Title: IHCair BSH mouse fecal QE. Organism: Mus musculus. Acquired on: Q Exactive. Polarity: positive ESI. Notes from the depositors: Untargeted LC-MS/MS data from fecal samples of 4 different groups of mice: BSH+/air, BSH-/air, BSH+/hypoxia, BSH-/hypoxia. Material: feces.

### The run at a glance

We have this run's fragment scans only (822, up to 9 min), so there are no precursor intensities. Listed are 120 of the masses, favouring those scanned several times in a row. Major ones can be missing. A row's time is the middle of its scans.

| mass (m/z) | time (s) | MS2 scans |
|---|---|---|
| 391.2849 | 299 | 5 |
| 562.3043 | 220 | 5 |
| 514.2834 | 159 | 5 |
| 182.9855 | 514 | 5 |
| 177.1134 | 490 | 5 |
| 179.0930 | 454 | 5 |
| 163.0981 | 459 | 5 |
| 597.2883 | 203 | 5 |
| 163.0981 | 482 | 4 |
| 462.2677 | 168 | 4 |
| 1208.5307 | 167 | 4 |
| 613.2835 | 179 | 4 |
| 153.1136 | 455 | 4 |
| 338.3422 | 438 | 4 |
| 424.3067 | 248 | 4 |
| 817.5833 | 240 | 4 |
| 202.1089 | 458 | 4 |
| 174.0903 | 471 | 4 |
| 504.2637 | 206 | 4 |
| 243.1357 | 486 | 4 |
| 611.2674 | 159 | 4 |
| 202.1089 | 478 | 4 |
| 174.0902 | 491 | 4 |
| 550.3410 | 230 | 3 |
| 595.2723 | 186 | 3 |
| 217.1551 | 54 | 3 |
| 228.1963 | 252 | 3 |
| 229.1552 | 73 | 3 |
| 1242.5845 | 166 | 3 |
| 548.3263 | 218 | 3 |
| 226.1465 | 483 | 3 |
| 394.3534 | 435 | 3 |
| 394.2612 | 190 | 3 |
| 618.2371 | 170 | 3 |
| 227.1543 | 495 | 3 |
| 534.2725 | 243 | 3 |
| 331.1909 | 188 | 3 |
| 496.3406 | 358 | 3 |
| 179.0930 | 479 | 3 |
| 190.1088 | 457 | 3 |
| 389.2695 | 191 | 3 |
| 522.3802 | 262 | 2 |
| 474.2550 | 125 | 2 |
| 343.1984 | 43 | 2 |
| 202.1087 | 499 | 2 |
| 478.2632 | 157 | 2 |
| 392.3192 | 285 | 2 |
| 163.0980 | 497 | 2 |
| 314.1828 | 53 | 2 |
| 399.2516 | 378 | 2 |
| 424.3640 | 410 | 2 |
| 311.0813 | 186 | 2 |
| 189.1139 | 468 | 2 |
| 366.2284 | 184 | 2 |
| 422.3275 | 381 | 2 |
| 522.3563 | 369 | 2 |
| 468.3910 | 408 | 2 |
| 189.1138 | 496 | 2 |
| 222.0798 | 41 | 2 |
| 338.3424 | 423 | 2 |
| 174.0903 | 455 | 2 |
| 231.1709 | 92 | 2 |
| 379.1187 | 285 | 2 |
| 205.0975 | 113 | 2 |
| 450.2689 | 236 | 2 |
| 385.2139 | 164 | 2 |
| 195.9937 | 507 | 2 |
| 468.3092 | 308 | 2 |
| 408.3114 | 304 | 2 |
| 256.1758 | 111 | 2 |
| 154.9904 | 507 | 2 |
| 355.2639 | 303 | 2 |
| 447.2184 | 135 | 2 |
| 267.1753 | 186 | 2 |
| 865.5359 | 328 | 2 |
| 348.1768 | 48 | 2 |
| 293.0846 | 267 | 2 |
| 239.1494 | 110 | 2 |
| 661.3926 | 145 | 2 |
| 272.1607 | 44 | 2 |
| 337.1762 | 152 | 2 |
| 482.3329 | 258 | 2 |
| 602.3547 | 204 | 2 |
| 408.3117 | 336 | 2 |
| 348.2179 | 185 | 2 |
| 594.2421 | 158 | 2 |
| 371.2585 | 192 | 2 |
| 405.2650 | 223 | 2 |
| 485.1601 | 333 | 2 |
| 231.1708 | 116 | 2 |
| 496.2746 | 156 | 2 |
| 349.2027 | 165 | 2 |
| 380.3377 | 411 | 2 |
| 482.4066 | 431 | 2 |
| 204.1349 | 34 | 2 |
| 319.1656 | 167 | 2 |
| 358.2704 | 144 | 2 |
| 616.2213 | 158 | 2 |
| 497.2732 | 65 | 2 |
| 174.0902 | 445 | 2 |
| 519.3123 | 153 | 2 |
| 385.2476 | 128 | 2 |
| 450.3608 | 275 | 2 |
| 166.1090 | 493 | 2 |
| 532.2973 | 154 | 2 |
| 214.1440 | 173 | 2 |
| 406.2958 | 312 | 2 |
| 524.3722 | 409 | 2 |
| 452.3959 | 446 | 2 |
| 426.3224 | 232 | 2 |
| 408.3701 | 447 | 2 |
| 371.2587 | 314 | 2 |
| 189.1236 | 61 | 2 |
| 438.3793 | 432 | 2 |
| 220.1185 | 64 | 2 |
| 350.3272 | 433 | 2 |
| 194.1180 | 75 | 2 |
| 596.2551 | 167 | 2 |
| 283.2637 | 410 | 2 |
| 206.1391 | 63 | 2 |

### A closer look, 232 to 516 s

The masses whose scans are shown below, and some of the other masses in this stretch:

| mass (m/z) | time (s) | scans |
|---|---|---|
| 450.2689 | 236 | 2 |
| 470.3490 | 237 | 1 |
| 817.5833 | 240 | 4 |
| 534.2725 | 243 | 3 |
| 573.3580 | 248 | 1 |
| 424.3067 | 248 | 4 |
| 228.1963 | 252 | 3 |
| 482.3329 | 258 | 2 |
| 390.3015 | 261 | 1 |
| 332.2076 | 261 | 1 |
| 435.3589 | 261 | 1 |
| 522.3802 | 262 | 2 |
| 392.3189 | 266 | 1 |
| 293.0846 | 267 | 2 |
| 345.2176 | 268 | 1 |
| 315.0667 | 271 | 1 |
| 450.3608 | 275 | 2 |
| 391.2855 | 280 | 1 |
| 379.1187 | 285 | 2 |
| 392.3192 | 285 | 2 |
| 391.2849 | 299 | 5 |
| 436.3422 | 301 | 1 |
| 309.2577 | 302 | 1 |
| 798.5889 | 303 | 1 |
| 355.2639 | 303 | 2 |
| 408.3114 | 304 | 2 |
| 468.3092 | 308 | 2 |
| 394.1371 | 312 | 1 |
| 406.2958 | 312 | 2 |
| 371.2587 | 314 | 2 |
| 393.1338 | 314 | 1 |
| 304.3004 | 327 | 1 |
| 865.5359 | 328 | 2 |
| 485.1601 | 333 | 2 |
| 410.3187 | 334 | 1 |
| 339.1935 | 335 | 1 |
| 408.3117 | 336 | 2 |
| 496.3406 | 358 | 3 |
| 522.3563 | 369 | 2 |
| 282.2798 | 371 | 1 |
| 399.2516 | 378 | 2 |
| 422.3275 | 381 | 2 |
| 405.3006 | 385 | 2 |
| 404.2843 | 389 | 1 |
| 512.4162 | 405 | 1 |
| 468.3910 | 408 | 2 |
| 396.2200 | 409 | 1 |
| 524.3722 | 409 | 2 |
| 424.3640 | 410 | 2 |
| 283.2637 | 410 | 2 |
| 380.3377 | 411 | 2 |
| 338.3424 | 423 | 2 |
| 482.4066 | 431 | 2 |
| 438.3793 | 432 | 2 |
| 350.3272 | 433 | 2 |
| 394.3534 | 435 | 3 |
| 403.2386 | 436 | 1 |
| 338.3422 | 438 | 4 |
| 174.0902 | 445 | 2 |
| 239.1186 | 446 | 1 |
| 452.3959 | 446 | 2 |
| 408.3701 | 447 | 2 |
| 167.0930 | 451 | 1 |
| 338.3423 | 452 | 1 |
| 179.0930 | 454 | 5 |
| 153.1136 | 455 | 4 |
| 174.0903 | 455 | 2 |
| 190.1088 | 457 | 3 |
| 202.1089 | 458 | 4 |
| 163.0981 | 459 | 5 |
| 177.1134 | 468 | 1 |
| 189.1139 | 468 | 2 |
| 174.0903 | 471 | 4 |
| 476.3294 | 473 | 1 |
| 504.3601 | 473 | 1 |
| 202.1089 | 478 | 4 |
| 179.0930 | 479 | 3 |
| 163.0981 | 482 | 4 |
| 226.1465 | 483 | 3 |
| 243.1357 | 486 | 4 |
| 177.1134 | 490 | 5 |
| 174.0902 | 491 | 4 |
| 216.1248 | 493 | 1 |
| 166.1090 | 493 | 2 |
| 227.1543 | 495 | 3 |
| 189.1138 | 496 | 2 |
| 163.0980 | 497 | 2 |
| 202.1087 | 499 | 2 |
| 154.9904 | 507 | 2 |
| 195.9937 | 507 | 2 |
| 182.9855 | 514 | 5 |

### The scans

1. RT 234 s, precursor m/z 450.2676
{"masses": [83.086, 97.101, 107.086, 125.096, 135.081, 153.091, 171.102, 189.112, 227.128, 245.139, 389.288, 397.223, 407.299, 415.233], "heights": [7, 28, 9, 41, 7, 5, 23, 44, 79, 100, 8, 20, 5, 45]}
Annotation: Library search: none. No confident formula. Small ions: 171.102 C9H15O3+, 125.096 C8H13O+, 107.086 C8H11+, 97.101 C7H13+, 83.086 C6H11+.

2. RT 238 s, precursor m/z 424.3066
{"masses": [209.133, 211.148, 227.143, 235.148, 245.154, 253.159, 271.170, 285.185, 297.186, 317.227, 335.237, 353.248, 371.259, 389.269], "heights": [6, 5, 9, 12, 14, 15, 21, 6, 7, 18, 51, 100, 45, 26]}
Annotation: [M+NH4]+ of C24H38O5; best candidate, uncertain: 7-Ketodeoxycholic acid, CC(CCC(=O)O)C1CCC2C3C(=O)CC4CC(O)CCC4(C)C3CC(O)C12C. Estimated probability 0.66. Likely class: Steroids and steroid derivatives.
Ranked candidates for C24H38O5 [M+NH4]+:
7-Ketodeoxycholic acid, CC(CCC(=O)O)C1CCC2C3C(=O)CC4CC(O)CCC4(C)C3CC(O)C12C (0.66)
other (0.34)

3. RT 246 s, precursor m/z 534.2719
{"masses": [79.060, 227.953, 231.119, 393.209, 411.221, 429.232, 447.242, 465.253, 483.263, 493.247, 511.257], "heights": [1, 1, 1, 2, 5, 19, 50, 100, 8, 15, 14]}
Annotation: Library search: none. Tentative formulas, best first: C23H45NNaO9S+, score 0.20.

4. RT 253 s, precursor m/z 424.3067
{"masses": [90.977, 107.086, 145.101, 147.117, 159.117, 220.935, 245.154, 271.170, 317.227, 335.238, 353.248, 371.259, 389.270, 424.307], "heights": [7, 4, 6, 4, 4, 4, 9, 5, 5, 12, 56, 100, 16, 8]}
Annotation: [M+NH4]+ of C24H38O5; best candidate, uncertain: 3-Dehydrocholic acid, CC(CCC(=O)O)C1CCC2C3C(O)CC4CC(=O)CCC4(C)C3CC(O)C12C. Estimated probability 0.51.
Ranked candidates for C24H38O5 [M+NH4]+:
3-Dehydrocholic acid, CC(CCC(=O)O)C1CCC2C3C(O)CC4CC(=O)CCC4(C)C3CC(O)C12C (0.51)
6alpha,7alpha-Dihydroxy-3-oxo-5beta-cholan-24-oic Acid, CC(CCC(=O)O)C1CCC2C3C(O)C(O)C4CC(=O)CCC4(C)C3CCC12C (0.06)
6beta,12alpha-Dihydroxy-3-oxo-5beta-cholan-24-oic Acid, CC(CCC(=O)O)C1CCC2C3CC(O)C4CC(=O)CCC4(C)C3CC(O)C12C (0.05)
CC(CCC(=O)O)C1CCC2C3CCC4CC(O)CC(=O)C4(C)C3CC(O)C12C (0.05)
other (0.33)

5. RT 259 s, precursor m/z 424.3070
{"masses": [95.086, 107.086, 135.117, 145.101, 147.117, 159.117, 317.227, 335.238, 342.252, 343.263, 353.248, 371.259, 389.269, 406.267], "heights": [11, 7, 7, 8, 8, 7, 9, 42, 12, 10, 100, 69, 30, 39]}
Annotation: Likely CC(CCC(=O)O)C1CCC2C3C(=O)C(O)C4CC(O)CCC4(C)C3CCC12C or a close isomer (C24H38O5, [M+NH4]+). Estimated probability 0.73. Likely class: Steroids and steroid derivatives.
Ranked candidates for C24H38O5 [M+NH4]+:
CC(CCC(=O)O)C1CCC2C3C(=O)C(O)C4CC(O)CCC4(C)C3CCC12C (0.14)
other (0.86)

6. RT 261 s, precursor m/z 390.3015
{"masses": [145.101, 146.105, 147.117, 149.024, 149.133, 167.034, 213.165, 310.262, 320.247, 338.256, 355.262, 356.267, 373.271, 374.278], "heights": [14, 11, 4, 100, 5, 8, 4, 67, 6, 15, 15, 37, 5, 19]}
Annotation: Tentative composition C24H40NO3+.

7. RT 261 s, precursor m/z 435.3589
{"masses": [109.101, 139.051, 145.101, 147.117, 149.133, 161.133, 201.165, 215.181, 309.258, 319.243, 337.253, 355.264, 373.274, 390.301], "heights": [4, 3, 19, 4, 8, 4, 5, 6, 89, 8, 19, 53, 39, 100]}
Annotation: Ion C26H47N2O3+, likely [M+NH4]+ of C26H43NO3; structure open. Estimated probability 0.85. Likely class: Steroids and steroid derivatives.
Ranked candidates for C26H43NO3 [M+NH4]+:
CC(CCC(=O)N(C)C)C1CCC2C3CCC4CC(O)CCC4(C)C3CC(=O)C12C (in silico) (0.18)
other (0.82)

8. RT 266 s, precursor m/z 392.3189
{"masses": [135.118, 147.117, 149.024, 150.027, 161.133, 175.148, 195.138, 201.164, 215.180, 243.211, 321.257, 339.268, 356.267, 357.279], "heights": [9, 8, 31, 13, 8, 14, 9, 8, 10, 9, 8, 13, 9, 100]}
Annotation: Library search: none. No confident formula. Small ions: 161.133 C12H17+, 147.117 C11H15+.

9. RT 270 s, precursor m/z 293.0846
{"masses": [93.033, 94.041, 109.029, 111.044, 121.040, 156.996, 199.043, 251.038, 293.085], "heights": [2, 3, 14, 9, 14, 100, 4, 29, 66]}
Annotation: Best structure, with high confidence: 4-((4-Isopropoxyphenyl)sulfonyl)phenol, CC(C)Oc1ccc(S(=O)(=O)c2ccc(O)cc2)cc1 (C15H16O4S, [M+H]+). Estimated probability 0.91. Likely class: Benzene and substituted derivatives.
Ranked candidates for C15H16O4S [M+H]+:
4-((4-Isopropoxyphenyl)sulfonyl)phenol, CC(C)Oc1ccc(S(=O)(=O)c2ccc(O)cc2)cc1 (0.91)
other (0.09)

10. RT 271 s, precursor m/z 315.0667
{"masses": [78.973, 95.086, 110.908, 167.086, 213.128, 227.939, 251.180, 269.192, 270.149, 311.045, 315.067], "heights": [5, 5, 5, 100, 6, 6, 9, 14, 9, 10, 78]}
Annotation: Elutes with scan 9, and together they fit one molecule, C15H16O4S, as [M+H]+ there and [M+Na]+ here. Likely 4-((4-Isopropoxyphenyl)sulfonyl)phenol, CC(C)Oc1ccc(S(=O)(=O)c2ccc(O)cc2)cc1 (C15H16O4S, [M+Na]+). Estimated probability 0.85. Likely class: Benzene and substituted derivatives. This ion alone may not settle the call.

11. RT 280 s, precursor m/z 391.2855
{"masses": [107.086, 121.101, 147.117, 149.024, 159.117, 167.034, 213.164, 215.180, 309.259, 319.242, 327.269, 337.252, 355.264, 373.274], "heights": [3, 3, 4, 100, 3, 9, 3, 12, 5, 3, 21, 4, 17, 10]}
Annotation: Likely 12-Ketolithocholic acid, CC(CCC(=O)O)C1CCC2C3CCC4CC(O)CCC4(C)C3CC(=O)C12C or a close isomer (C24H38O4, [M+H]+). Estimated probability 0.83. Likely class: Steroids and steroid derivatives.
Ranked candidates for C24H38O4 [M+H]+:
12-Ketolithocholic acid, CC(CCC(=O)O)C1CCC2C3CCC4CC(O)CCC4(C)C3CC(=O)C12C (0.41)
7beta-Hydroxy-12-oxo-5beta-cholan-24-oic Acid, CC(CCC(=O)O)C1CCC2C3C(O)CC4CCCCC4(C)C3CC(=O)C12C (0.07)
7alpha-hydroxy-3-oxo-5beta-cholan-24-oate, CC(CCC(=O)O)C1CCC2C3C(O)CC4CC(=O)CCC4(C)C3CCC12C (0.06)
CC12CCC3C(CCC4CC(OC=O)CCC43C)C1CCC2CCCC(=O)O (0.04)
other (0.42)

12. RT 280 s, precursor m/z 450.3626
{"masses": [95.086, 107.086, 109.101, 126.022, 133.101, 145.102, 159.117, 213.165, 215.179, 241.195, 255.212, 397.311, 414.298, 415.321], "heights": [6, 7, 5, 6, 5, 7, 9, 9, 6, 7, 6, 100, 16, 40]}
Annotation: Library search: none. No confident formula. Small ions: 159.117 C12H15+, 145.102 C11H13+, 133.101 C10H13+, 107.086 C8H11+, 95.086 C7H11+.

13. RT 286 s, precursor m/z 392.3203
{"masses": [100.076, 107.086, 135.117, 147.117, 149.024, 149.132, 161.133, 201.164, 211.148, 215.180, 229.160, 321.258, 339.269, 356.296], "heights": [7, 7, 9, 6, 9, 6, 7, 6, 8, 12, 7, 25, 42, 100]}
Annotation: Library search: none. No confident formula. Small ions: 161.133 C12H17+, 149.132 C11H17+, 135.117 C10H15+, 107.086 C8H11+, 100.076 C5H10NO+.

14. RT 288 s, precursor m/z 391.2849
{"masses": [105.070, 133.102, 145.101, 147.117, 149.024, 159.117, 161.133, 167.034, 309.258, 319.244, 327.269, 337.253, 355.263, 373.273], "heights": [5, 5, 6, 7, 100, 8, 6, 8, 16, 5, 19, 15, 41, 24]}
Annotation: Likely 12-Ketolithocholic acid, CC(CCC(=O)O)C1CCC2C3CCC4CC(O)CCC4(C)C3CC(=O)C12C or a close isomer (C24H38O4, [M+H]+). Estimated probability 0.76. Likely class: Steroids and steroid derivatives.
Ranked candidates for C24H38O4 [M+H]+:
12-Ketolithocholic acid, CC(CCC(=O)O)C1CCC2C3CCC4CC(O)CCC4(C)C3CC(=O)C12C (0.29)
3beta-Hydroxy-11-oxo-5beta-cholan-24-oic Acid, CC(CCC(=O)O)C1CCC2C3CCC4CC(O)CCC4(C)C3C(=O)CC12C (0.12)
3alpha,7beta-Dihydroxy-5beta-chol-22-en-24-oic Acid, CC(C=CC(=O)O)C1CCC2C3C(O)CC4CC(O)CCC4(C)C3CCC12C (0.06)
7beta-Hydroxy-12-oxo-5beta-cholan-24-oic Acid, CC(CCC(=O)O)C1CCC2C3C(O)CC4CCCCC4(C)C3CC(=O)C12C (0.05)
other (0.48)

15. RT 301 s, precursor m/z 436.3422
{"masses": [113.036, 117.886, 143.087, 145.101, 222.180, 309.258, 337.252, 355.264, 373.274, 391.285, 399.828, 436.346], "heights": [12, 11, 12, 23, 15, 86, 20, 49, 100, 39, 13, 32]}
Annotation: Ion C26H46NO4+, likely [M+NH4]+ of C26H42O4; structure open. Estimated probability 0.85. Likely class: Steroids and steroid derivatives.
Ranked candidates for C26H42O4 [M+NH4]+:
CCOC(=O)CCC(C)C1CCC2C3CCC4CC(O)CCC4(C)C3CC(=O)C12C (in silico) (0.13)
COC(=O)CCC(C)C1CCC2C3CCC4CC(OC)CCC4(C)C3CC(=O)C12C (0.06)
other (0.81)

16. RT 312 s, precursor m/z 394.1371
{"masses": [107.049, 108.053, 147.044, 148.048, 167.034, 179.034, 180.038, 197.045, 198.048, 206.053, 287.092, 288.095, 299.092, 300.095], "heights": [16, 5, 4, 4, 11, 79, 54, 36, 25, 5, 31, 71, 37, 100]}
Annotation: Ion formula C23H21O6+; adduct and structure open. The selected precursor is its M+1 isotope peak.

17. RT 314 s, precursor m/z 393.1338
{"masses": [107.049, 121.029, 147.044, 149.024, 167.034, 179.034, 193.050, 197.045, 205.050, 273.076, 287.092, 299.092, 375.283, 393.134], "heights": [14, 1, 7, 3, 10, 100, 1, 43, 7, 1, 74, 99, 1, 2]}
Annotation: Fragments: 299.092 C17H15O5+, 287.092 C16H15O5+, 197.045 C9H9O5+, 179.034 C9H7O4+. Ion C23H21O6+, likely [M+H]+ of C23H20O6; structure open. Estimated probability 1.00. Likely class: Diarylheptanoids.
Ranked candidates for C23H20O6 [M+H]+:
COc1cc(O)c(Cc2ccccc2O)c(O)c1C(=O)C=Cc1ccc(O)cc1 (0.17)
methylphelligrin A, COc1cc2c(c(O)c1Cc1ccccc1O)C(=O)CC(c1ccc(O)cc1)O2 (0.14)
Methylphelligrin B, COc1cc(O)c2c(c1Cc1ccccc1O)OC(c1ccc(O)cc1)CC2=O (0.11)
COc1cc(O)c(Cc2ccccc2O)c2c1C(=O)CC(c1ccc(O)cc1)O2 (in silico) (0.10)
other (0.48)

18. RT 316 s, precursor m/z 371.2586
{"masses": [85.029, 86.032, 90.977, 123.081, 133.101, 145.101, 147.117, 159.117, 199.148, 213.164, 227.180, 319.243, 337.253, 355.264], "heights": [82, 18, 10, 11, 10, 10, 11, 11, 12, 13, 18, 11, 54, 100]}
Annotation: Assigned ions: 227.180 C17H23+, 85.029 C4H5O2+. Ion formula C24H35O3+; adduct and structure open. May be an in-source fragment.

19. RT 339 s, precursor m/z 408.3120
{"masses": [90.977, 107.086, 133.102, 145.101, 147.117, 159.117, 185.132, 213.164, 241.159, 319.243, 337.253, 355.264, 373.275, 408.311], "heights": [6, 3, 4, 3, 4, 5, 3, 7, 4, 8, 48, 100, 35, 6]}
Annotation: Fragments: 373.275 C24H37O3+, 355.264 C24H35O2+, 337.253 C24H33O+. Ion C24H42NO4+, likely [M+NH4]+ of C24H38O4; structure open. Estimated probability 0.94. Likely class: Steroids and steroid derivatives.
Ranked candidates for C24H38O4 [M+NH4]+:
12alpha-hydroxy-3-oxo-5beta-cholan-24-oate, CC(CCC(=O)O)C1CCC2C3CCC4CC(=O)CCC4(C)C3CC(O)C12C (0.28)
7alpha-hydroxy-3-oxo-5beta-cholan-24-oate, CC(CCC(=O)O)C1CCC2C3C(O)CC4CC(=O)CCC4(C)C3CCC12C (0.21)
CC(CCC(=O)O)C1CCC2C3CC(=O)C4CC(O)CCC4(C)C3CCC12C (0.03)
other (0.48)

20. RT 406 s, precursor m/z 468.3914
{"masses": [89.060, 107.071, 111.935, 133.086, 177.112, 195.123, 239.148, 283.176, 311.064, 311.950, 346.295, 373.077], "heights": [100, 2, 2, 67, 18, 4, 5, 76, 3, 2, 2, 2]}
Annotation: Assigned ions: 283.176 C12H27O7+, 239.148 C10H23O6+, 195.123 C8H19O5+. Ion C24H54NO7+, likely [M+NH4]+ of C24H50O7; structure open. Estimated probability 0.84. Likely class: Organooxygen compounds.
Ranked candidates for C24H50O7 [M+NH4]+:
Hexaethylene glycol monododecyl ether, CCCCCCCCCCCCOCCOCCOCCOCCOCCOCCO (0.38)
CCCCCCCCCCC(C)OCCOCCOCCOCCOCCOCCO (in silico) (0.05)
other (0.57)

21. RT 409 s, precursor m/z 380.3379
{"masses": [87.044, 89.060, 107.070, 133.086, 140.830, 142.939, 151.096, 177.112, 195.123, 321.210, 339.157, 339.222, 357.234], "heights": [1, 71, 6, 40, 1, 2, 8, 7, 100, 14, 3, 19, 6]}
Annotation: Tentatively 3,6,9,12-Tetraoxatetracosan-1-ol, CCCCCCCCCCCCOCCOCCOCCOCCO or a related isomer (C20H42O5, [M+NH4]+). Estimated probability 0.68.

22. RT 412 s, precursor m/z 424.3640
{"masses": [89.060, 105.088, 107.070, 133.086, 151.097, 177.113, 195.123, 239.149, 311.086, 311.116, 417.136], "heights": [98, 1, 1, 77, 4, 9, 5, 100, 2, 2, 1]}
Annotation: Peaks explained: 239.149 C10H23O6+, 195.123 C8H19O5+, 151.097 C6H15O4+. Likely Laureth-5, CCCCCCCCCCCCOCCOCCOCCOCCOCCO or a close isomer (C22H46O6, [M+NH4]+). Estimated probability 0.78. Likely class: Organooxygen compounds.
Ranked candidates for C22H46O6 [M+NH4]+:
Laureth-5, CCCCCCCCCCCCOCCOCCOCCOCCOCCO (0.49)
CCCCCCCCCCC(C)OCCOCCOCCOCCOCCO (0.17)
CCCCCCCCCC(CC)OCCOCCOCCOCCOCCO (0.09)
CCCCCCCC(CCCC)OCCOCCOCCOCCOCCO (0.04)
other (0.21)

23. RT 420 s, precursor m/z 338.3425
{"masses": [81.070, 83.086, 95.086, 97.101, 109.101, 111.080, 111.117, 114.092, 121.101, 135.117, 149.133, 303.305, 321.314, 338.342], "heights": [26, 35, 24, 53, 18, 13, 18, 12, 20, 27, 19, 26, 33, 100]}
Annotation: Ion C22H44NO+, likely [M+H]+ of C22H43NO; structure open. Estimated probability 0.96. Likely class: Fatty Acyls.

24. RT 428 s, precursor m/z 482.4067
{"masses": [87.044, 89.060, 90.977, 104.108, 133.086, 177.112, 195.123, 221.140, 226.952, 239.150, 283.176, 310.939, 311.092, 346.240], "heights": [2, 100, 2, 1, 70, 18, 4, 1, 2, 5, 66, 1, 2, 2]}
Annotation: Ion C25H56NO7+, likely [M+NH4]+ of C25H52O7; structure open. Estimated probability 0.89.
Ranked candidates for C25H52O7 [M+NH4]+:
CCCCCCCCCCCCCOCCOCCOCCOCCOCCOCCO (0.27)
CCCCCCCCCCCC(C)OCCOCCOCCOCCOCCOCCO (in silico) (0.08)
other (0.65)

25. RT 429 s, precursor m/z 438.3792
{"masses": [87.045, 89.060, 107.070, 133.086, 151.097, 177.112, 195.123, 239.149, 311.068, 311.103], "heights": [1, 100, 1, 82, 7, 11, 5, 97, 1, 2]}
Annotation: Ion C23H52NO6+, likely [M+NH4]+ of C23H48O6; structure open. Estimated probability 0.89. Likely class: Organooxygen compounds.
Ranked candidates for C23H48O6 [M+NH4]+:
2-[2-[2-[2-(2-tridecoxyethoxy)ethoxy]ethoxy]ethoxy]ethanol, CCCCCCCCCCCCCOCCOCCOCCOCCOCCO (0.20)
CCCCCCCCCCCC(C)OCCOCCOCCOCCOCCO (in silico) (0.11)
other (0.69)

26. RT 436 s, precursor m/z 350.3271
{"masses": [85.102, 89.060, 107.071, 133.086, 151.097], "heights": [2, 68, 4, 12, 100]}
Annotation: Tentatively 2-[2-(2-tridecoxyethoxy)ethoxy]ethanol, CCCCCCCCCCCCCOCCOCCOCCO or a related isomer (C19H40O4, [M+NH4]+). Estimated probability 0.50. Likely class: Organooxygen compounds.

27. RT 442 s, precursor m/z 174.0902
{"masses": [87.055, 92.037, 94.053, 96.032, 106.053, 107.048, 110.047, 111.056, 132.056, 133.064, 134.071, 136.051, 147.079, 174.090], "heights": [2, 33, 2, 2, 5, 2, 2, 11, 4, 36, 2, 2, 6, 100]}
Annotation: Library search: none. No confident formula. Mass differences fit HCN to 147.079. Small ions: 134.071 C7H8N3+, 132.056 C7H6N3+.

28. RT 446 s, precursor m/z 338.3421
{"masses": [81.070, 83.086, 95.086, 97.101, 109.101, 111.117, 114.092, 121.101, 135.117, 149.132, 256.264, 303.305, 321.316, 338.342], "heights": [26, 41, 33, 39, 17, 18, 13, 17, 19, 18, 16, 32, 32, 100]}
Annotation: Peaks explained: 97.101 C7H13+, 83.086 C6H11+. Ion C22H44NO+, likely [M+H]+ of C22H43NO; structure open. Estimated probability 0.97. Likely class: Fatty Acyls.

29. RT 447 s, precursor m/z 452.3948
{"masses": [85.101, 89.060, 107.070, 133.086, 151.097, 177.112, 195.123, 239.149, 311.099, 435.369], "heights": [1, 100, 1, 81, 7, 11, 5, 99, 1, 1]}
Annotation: Likely CCCCCCCCCCCCCCOCCOCCOCCOCCOCCO or a close isomer (C24H50O6, [M+NH4]+). Estimated probability 0.75. Likely class: Organooxygen compounds.

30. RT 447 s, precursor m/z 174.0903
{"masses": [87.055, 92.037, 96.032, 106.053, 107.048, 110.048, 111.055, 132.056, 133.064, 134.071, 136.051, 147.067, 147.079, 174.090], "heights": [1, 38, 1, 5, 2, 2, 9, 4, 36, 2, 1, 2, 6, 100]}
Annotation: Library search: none. No confident formula. Mass differences fit HCN to 147.079. Small ions: 134.071 C7H8N3+, 132.056 C7H6N3+.

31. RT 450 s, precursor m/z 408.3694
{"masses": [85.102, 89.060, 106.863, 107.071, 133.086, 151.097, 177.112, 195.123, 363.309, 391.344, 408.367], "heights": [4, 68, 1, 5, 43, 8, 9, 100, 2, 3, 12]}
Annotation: Tentatively 2-[2-[2-(2-tetradecoxyethoxy)ethoxy]ethoxy]ethanol, CCCCCCCCCCCCCCOCCOCCOCCOCCO or a related isomer (C22H46O5, [M+NH4]+). Estimated probability 0.64.

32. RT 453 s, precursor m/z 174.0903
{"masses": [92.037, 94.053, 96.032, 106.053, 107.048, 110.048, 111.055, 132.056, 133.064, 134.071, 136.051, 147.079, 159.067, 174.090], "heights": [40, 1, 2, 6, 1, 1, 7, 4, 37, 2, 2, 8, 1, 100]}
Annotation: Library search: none. No confident formula. Mass differences fit HCN to 147.079. Small ions: 132.056 C7H6N3+.

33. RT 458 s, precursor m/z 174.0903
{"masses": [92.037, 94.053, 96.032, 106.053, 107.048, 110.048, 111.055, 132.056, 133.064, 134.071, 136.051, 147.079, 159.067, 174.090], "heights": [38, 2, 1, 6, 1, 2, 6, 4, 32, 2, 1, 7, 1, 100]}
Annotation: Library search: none. No confident formula. Mass differences fit HCN to 147.079. Small ions: 134.071 C7H8N3+, 132.056 C7H6N3+.

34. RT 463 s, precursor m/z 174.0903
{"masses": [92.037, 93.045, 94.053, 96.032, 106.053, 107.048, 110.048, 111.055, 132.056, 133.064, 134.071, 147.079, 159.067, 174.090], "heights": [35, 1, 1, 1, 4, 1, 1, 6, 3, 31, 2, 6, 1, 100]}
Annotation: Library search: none. No confident formula. Mass differences fit HCN to 147.079. Small ions: 134.071 C7H8N3+, 132.056 C7H6N3+.

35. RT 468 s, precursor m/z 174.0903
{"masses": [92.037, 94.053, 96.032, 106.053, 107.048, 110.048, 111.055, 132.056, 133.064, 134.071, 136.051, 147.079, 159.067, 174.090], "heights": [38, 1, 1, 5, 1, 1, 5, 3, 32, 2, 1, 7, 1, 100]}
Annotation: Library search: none. No confident formula. Mass differences fit HCN to 147.079. Small ions: 134.071 C7H8N3+, 132.056 C7H6N3+.

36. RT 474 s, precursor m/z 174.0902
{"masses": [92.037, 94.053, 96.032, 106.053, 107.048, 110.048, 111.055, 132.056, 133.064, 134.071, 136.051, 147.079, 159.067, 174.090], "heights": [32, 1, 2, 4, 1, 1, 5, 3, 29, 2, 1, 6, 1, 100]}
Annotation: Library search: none. No confident formula. Mass differences fit HCN to 147.079. Small ions: 134.071 C7H8N3+, 132.056 C7H6N3+.

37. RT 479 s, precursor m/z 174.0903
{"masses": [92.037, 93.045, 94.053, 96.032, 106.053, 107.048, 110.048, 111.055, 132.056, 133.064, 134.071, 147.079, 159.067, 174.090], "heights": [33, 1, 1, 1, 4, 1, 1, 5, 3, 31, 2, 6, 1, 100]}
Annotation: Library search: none. No confident formula. Mass differences fit HCN to 147.079. Small ions: 134.071 C7H8N3+, 132.056 C7H6N3+.

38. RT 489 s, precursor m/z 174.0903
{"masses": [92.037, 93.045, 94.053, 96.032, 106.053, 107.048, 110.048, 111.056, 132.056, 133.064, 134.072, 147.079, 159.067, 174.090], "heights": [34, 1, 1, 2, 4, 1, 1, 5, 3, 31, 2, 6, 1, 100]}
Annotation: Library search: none. No confident formula. Mass differences fit HCN to 147.079. Small ions: 134.072 C7H8N3+, 132.056 C7H6N3+.

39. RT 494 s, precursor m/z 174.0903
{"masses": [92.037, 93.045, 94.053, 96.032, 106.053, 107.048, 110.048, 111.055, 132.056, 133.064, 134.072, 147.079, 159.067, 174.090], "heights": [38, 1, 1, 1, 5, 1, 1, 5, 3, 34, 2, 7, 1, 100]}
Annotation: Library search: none. No confident formula. Mass differences fit HCN to 147.079. Small ions: 134.072 C7H8N3+, 132.056 C7H6N3+.

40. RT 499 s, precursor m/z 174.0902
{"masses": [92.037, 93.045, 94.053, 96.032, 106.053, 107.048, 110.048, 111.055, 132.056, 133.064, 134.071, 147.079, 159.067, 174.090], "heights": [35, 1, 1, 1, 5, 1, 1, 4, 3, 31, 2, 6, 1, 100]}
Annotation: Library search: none. No confident formula. Mass differences fit HCN to 147.079. Small ions: 134.071 C7H8N3+, 132.056 C7H6N3+.

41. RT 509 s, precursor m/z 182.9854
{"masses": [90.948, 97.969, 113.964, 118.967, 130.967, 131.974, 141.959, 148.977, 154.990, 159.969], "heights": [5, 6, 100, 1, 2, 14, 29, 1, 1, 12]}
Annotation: Reads as inorganic or metal-containing ion. Estimated probability 0.80.

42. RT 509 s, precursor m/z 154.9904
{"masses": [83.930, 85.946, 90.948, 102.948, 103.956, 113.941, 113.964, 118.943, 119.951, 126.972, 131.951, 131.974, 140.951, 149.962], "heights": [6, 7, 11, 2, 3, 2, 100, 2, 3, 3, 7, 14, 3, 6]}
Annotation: Reads as inorganic or metal-containing ion. Estimated probability 0.80.

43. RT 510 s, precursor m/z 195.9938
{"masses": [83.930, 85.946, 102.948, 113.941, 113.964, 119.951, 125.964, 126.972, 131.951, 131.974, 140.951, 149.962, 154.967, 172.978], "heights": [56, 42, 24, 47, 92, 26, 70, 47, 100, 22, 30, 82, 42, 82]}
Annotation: Reads as inorganic or metal-containing ion. Estimated probability 0.80.

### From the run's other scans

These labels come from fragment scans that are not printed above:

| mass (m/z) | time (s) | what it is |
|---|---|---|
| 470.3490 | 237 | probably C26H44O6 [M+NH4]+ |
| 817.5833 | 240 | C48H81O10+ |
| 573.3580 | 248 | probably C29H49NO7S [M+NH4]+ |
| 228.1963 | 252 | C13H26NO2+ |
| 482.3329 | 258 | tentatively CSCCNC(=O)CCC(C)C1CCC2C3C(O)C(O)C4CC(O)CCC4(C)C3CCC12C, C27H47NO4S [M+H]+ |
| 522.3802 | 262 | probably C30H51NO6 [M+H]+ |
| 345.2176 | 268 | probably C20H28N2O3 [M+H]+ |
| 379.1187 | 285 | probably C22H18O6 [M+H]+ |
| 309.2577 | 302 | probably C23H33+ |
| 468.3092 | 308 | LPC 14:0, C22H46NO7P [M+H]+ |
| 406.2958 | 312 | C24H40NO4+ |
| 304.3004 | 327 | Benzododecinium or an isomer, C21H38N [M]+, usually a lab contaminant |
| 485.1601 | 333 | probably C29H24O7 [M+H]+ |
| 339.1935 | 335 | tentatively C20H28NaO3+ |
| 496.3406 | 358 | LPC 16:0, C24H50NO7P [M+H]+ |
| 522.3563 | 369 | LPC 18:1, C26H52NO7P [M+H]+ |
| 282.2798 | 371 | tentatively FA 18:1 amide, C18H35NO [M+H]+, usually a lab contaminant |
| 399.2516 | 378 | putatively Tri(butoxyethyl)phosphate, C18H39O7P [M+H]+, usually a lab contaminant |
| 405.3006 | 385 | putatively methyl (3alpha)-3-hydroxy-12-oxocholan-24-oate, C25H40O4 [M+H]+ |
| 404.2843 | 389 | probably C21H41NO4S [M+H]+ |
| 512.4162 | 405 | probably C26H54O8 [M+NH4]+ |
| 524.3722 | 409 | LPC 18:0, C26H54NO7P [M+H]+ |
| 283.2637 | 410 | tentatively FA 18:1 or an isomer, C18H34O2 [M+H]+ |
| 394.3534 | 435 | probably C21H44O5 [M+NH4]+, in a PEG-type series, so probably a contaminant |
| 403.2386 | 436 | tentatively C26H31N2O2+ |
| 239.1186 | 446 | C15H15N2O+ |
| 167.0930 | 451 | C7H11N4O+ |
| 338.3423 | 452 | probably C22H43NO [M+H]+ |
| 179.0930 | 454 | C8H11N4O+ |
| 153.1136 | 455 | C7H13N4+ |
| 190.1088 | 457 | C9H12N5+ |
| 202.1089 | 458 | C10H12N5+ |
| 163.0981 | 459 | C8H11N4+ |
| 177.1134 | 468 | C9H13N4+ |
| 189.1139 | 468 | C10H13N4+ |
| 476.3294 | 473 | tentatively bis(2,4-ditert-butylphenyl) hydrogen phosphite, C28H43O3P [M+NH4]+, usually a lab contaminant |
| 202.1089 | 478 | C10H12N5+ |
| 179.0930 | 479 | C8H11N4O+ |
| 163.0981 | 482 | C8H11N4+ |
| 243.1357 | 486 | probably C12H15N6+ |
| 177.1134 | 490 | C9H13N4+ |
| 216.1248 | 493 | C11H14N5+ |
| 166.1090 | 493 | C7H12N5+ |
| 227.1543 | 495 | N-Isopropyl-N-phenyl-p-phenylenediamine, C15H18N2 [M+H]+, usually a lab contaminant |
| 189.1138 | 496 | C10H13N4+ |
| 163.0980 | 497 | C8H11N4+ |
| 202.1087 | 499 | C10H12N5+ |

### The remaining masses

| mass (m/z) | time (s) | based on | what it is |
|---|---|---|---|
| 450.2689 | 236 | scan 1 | unlabelled |
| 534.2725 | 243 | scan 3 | unlabelled |
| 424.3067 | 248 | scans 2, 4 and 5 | likely CC(CCC(=O)O)C1CCC2C3C(=O)C(O)C4CC(O)CCC4(C)C3CCC12C or an isomer, C24H38O5 [M+NH4]+ |
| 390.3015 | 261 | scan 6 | tentatively C24H40NO3+ |
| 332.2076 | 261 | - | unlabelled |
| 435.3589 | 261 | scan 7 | probably C26H43NO3 [M+NH4]+ |
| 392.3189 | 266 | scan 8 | unlabelled |
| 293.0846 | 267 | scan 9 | 4-((4-Isopropoxyphenyl)sulfonyl)phenol, C15H16O4S [M+H]+, usually a lab contaminant |
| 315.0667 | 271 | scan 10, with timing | probably [M+Na]+ of the molecule that gives 293.0846 (4-((4-Isopropoxyphenyl)sulfonyl)phenol), usually a lab contaminant |
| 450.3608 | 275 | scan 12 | unlabelled |
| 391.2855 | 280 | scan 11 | likely 12-Ketolithocholic acid or an isomer, C24H38O4 [M+H]+ |
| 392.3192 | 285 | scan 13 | unlabelled |
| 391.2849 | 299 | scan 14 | likely 12-Ketolithocholic acid or an isomer, C24H38O4 [M+H]+ |
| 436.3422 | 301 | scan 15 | probably C26H42O4 [M+NH4]+ |
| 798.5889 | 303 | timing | probably [2M+NH4]+ of the molecule that gives 391.2849 (likely 12-Ketolithocholic acid or an isomer) |
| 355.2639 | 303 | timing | probably [M+H-2H2O]+ of the molecule that gives 391.2849 (likely 12-Ketolithocholic acid or an isomer) |
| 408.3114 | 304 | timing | probably [M+NH4]+ of the molecule that gives 391.2849 (likely 12-Ketolithocholic acid or an isomer) |
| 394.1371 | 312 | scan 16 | perhaps an isotope peak of C23H21O6+ |
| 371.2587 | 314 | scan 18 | probably C24H35O3+ |
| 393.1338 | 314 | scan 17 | probably C23H20O6 [M+H]+ |
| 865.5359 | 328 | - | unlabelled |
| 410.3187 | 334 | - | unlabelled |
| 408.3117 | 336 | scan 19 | probably C24H38O4 [M+NH4]+ |
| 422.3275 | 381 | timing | probably [M+NH4]+ of the molecule that gives 405.3006 (C25H40O4) |
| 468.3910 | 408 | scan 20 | probably C24H50O7 [M+NH4]+ |
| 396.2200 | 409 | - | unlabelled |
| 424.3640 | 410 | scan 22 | likely Laureth-5 or an isomer, C22H46O6 [M+NH4]+, usually a lab contaminant |
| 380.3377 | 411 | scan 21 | tentatively 3,6,9,12-Tetraoxatetracosan-1-ol or an isomer, C20H42O5 [M+NH4]+, usually a lab contaminant |
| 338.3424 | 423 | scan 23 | probably C22H43NO [M+H]+ |
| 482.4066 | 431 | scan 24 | probably C25H52O7 [M+NH4]+, in a PEG-type series, so probably a contaminant |
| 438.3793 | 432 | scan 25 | probably C23H48O6 [M+NH4]+, in a PEG-type series, so probably a contaminant |
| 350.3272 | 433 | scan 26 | tentatively 2-[2-(2-tridecoxyethoxy)ethoxy]ethanol or an isomer, C19H40O4 [M+NH4]+, usually a lab contaminant |
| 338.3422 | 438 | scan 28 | probably C22H43NO [M+H]+ |
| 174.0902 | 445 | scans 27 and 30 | unlabelled |
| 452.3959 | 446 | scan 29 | likely CCCCCCCCCCCCCCOCCOCCOCCOCCOCCO or an isomer, C24H50O6 [M+NH4]+, usually a lab contaminant |
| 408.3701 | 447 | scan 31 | tentatively 2-[2-[2-(2-tetradecoxyethoxy)ethoxy]ethoxy]ethanol or an isomer, C22H46O5 [M+NH4]+, usually a lab contaminant |
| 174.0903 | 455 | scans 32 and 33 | unlabelled |
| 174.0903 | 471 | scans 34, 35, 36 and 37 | unlabelled |
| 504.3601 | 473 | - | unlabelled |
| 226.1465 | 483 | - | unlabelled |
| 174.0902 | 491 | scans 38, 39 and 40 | unlabelled |
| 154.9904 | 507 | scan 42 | probably an inorganic or metal-containing ion |
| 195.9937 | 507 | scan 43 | probably an inorganic or metal-containing ion |
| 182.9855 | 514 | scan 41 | probably an inorganic or metal-containing ion |

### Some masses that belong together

- At 267 s, 2 masses probably come from one molecule, 4-((4-Isopropoxyphenyl)sulfonyl)phenol (C15H16O4S), usually a lab contaminant: 293.0846 [M+H]+ and 315.0667 [M+Na]+.
- At 299 s, 4 masses probably come from one molecule, likely 12-Ketolithocholic acid or an isomer (C24H38O4): 391.2849 [M+H]+, 408.3114 [M+NH4]+, 355.2639 [M+H-2H2O]+ and 798.5889 [2M+NH4]+.
- At 385 s, 2 masses probably come from one molecule, putatively methyl (3alpha)-3-hydroxy-12-oxocholan-24-oate (C25H40O4): 405.3006 [M+H]+ and 422.3275 [M+NH4]+.